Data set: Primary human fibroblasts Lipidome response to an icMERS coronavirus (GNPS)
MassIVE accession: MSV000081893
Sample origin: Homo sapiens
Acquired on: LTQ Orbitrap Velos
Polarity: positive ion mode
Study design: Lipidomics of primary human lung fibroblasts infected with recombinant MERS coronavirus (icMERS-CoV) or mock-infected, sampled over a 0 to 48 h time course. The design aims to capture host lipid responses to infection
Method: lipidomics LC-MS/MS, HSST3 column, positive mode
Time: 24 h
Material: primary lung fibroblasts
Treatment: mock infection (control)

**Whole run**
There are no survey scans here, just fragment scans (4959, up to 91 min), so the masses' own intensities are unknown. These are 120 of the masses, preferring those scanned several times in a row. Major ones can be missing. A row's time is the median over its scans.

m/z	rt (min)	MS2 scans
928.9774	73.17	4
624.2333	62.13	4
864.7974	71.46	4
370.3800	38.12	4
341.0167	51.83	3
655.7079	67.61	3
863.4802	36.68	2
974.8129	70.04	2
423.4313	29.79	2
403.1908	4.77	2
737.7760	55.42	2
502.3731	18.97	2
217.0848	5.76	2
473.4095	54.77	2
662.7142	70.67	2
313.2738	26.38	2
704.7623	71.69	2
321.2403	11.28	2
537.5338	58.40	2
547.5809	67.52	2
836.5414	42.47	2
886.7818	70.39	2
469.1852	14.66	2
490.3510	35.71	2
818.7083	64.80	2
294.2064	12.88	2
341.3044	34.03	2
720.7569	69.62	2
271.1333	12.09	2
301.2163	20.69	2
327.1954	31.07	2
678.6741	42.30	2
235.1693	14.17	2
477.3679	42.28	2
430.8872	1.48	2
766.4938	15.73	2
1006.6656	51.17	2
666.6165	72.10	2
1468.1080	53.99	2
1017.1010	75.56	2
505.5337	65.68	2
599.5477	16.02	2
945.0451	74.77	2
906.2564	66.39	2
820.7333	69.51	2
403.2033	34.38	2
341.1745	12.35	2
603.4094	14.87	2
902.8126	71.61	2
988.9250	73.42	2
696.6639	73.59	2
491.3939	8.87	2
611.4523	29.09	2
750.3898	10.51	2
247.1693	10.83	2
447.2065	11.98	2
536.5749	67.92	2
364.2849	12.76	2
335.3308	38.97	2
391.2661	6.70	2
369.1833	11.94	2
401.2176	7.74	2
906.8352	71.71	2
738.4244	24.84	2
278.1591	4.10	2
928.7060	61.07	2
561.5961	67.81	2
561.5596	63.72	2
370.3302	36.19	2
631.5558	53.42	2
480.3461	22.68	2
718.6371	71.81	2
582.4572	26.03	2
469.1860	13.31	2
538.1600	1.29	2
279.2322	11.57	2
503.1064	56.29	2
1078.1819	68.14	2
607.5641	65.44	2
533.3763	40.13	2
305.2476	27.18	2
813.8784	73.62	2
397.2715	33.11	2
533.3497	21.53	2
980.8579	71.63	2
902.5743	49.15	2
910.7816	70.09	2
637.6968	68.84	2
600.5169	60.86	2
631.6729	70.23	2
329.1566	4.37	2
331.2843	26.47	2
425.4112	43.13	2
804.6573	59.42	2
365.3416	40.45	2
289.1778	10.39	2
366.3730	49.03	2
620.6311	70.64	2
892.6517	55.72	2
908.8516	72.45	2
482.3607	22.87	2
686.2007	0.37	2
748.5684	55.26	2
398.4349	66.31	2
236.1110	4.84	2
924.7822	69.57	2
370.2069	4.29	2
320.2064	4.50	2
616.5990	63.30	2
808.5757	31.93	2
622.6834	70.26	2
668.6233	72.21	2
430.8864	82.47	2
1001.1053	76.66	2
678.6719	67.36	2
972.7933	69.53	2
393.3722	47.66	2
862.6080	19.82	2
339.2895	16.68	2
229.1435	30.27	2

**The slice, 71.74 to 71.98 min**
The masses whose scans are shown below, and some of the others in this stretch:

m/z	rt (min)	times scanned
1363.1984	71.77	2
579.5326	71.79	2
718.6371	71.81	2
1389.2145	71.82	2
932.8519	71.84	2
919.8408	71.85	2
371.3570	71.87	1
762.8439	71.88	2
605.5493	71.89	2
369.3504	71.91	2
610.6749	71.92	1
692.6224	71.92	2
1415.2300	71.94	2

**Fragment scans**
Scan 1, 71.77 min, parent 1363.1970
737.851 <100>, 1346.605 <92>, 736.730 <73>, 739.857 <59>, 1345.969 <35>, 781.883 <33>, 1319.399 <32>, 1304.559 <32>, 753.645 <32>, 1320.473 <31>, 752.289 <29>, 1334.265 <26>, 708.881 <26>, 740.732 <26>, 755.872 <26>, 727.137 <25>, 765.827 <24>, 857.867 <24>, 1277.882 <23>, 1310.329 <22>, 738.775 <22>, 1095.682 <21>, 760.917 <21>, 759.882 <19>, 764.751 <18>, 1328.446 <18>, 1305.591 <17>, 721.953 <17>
Ion formula probably C94H156NO4+. This ion alone may not settle the call. Some main peaks are unassigned, so the spectrum may be mixed.

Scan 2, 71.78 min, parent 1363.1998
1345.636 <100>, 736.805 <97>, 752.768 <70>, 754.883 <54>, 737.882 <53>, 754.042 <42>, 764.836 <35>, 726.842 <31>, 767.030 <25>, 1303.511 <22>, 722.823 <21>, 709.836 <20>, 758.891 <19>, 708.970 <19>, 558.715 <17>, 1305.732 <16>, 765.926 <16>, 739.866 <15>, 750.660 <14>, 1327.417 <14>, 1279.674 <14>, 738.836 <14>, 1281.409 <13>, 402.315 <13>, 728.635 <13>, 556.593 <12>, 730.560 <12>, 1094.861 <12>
Ion formula probably C94H156NO4+. This ion alone may not settle the call. Some main peaks are unassigned, so the spectrum may be mixed.

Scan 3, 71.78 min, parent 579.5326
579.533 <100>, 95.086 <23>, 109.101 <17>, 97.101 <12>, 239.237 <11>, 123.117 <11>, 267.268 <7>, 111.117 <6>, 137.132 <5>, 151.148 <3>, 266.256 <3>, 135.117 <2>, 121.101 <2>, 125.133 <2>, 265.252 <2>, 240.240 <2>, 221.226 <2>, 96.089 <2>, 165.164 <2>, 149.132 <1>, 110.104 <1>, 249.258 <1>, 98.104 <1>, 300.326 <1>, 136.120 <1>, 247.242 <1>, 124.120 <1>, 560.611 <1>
Ion formula probably C37H71O4+.

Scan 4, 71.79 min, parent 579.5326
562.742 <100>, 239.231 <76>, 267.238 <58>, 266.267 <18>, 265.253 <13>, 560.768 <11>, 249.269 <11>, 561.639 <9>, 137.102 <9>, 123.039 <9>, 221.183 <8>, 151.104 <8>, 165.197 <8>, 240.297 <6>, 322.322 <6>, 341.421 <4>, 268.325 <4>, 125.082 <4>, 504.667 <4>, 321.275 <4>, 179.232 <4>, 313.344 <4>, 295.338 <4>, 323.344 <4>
Composition C37H71O4+; not identified further. This scan alone may not settle the call.

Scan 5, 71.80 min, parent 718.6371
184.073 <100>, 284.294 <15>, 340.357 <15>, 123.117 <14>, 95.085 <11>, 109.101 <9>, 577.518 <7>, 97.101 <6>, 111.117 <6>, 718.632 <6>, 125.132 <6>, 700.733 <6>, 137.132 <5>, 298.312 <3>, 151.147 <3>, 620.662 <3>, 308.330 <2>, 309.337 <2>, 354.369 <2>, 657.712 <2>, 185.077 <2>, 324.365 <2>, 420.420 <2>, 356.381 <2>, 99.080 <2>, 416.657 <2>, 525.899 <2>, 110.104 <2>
By mass alone: 125.132 C9H17+, 111.117 C8H15+, 97.101 C7H13+.

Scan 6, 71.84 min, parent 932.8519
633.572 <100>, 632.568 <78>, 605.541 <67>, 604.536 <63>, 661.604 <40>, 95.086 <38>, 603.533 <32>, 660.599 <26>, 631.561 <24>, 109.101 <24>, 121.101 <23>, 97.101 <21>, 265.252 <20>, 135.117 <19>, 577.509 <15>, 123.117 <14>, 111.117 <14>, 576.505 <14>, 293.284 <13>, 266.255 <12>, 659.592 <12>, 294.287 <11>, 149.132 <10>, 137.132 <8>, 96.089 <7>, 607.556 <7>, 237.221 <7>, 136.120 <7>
Ion formula probably C59H114NO6+. This scan alone may not settle the call. Estimated probability 0.71.

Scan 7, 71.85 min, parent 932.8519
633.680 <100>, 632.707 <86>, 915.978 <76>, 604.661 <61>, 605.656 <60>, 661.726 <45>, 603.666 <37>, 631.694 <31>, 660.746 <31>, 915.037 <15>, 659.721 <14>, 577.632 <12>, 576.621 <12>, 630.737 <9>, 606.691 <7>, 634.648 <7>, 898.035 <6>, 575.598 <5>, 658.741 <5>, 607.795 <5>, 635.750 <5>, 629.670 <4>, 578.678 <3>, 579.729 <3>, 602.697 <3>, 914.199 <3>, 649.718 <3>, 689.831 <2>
Ion formula probably C59H114NO6+. This scan alone may not settle the call. Estimated probability 0.74.

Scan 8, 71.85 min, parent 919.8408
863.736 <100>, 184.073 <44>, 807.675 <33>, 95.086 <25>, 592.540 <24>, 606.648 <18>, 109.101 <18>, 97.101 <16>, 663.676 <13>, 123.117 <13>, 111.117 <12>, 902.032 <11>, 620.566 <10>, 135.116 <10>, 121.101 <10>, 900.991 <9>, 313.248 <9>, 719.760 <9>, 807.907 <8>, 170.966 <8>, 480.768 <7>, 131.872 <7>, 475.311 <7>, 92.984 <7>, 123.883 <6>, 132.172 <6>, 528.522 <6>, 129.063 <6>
By mass alone: 123.117 C9H15+, 111.117 C8H15+, 97.101 C7H13+.

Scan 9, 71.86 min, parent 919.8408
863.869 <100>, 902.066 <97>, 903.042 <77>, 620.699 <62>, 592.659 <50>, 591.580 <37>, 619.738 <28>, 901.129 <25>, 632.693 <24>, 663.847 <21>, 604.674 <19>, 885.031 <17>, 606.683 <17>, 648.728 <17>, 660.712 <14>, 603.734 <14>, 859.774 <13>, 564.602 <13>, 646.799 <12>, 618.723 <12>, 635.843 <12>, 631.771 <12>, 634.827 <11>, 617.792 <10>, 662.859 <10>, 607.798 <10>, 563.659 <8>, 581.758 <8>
Ion formula probably C57H111N2O6+. This ion alone may not settle the call.

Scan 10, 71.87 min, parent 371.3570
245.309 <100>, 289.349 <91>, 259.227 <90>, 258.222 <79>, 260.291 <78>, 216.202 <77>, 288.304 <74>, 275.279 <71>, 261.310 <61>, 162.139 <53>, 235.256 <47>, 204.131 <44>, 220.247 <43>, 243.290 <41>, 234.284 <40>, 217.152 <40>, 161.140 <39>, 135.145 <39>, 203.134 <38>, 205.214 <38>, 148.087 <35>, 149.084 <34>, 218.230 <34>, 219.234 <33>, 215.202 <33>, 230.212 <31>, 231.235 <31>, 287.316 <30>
Ion formula probably C27H45+. The selected precursor is its M+2 isotope peak.

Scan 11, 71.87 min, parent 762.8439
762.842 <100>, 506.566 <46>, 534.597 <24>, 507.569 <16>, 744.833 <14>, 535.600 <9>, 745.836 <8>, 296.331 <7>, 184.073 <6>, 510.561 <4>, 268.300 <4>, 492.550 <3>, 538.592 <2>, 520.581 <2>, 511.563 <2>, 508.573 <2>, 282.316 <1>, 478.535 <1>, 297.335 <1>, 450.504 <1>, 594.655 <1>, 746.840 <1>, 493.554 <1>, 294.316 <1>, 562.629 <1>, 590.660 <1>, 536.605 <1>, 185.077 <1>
Neutral losses: H2O to 744.833. Tentatively hexadecyl-hydroxy-dioctadecylazanium, CCCCCCCCCCCCCCCCCC[N+](O)(CCCCCCCCCCCCCCCC)CCCCCCCCCCCCCCCCCC or a related isomer (C52H108NO, [M]+). Estimated probability 0.67.

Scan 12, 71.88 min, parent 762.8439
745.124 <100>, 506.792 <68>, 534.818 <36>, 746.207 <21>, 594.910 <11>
Ion formula probably C52H108NO+. This scan alone may not settle the call.

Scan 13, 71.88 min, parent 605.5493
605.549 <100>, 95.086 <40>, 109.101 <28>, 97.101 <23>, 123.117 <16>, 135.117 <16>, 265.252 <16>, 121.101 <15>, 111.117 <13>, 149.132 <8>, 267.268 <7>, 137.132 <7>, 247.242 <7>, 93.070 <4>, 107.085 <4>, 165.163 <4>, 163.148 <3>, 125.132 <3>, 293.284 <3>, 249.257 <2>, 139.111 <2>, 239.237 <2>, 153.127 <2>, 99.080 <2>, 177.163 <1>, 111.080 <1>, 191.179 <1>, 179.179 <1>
C39H73O4+; most likely C39H74O5 as [M+H-H2O]+. No structure assigned. Estimated probability 0.95.

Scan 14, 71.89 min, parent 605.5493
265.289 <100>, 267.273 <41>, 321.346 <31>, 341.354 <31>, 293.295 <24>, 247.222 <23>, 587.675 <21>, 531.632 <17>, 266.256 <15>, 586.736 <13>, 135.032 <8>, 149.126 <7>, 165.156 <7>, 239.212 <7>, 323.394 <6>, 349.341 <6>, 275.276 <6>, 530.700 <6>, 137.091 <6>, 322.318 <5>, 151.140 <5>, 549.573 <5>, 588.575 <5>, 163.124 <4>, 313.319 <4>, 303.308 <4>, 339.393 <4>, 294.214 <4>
Ion formula probably C39H73O4+. This scan alone may not settle the call.

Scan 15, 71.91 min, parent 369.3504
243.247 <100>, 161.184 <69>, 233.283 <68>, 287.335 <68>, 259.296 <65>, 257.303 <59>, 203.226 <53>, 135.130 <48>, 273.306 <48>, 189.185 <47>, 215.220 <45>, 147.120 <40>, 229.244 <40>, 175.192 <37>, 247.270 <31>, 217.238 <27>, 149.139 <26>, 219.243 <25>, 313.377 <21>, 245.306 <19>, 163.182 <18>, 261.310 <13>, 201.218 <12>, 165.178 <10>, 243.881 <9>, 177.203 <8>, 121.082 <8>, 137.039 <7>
Composition C27H45+; not identified further. This scan alone may not settle the call. Some main peaks are unassigned, so the spectrum may be mixed.

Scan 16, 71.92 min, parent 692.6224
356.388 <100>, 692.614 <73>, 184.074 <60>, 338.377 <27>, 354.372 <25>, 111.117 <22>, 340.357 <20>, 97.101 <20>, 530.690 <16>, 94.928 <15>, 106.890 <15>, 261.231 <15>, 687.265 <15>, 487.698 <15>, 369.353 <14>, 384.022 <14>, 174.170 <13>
By mass alone: 174.170 C7H20N5+, 111.117 C8H15+, 97.101 C7H13+.

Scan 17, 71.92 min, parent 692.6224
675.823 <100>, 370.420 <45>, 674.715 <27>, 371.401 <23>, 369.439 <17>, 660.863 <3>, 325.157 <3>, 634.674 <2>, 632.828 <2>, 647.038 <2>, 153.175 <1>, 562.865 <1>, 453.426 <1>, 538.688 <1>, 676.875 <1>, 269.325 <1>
Ion formula probably C47H80NO2+. The selected precursor is its M+2 isotope peak.

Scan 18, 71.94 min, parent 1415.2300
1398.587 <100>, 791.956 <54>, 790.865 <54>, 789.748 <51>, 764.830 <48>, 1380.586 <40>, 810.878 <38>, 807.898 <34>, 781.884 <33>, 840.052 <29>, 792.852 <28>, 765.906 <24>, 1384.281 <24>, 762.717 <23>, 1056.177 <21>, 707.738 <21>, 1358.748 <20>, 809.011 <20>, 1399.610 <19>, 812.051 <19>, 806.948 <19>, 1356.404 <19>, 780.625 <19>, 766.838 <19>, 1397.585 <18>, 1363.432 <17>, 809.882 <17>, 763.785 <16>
Ion formula probably C98H160NO4+. This ion alone may not settle the call. Some main peaks are unassigned, so the spectrum may be mixed.

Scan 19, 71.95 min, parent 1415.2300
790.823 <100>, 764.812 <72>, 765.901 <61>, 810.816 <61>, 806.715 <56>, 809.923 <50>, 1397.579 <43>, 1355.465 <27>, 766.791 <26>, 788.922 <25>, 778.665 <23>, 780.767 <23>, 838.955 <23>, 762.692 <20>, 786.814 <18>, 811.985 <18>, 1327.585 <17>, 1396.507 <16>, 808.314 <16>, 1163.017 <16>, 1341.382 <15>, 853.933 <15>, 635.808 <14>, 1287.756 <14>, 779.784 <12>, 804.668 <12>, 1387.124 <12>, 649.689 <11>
Ion formula probably C98H160NO4+. This ion alone may not settle the call. Some main peaks are unassigned, so the spectrum may be mixed.

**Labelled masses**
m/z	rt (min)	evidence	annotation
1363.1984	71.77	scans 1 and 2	tentatively C94H156NO4+ (the spectrum may be mixed)
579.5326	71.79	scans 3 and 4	tentatively C37H71O4+
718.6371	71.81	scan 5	unlabelled
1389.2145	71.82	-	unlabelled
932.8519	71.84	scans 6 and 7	tentatively C59H114NO6+
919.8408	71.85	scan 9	tentatively C57H111N2O6+
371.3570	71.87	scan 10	perhaps an isotope peak of C27H45+
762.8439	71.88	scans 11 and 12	tentatively hexadecyl-hydroxy-dioctadecylazanium or an isomer, C52H108NO [M]+, usually a lab contaminant
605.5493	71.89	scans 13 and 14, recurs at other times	probably C39H74O5 [M+H-H2O]+ (perhaps background, or a peak's tail)
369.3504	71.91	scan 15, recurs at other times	probably C27H45+ (the spectrum may be mixed) (perhaps background, or a peak's tail)
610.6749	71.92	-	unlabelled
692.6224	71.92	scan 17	perhaps an isotope peak of C47H80NO2+
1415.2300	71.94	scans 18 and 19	tentatively C98H160NO4+ (the spectrum may be mixed)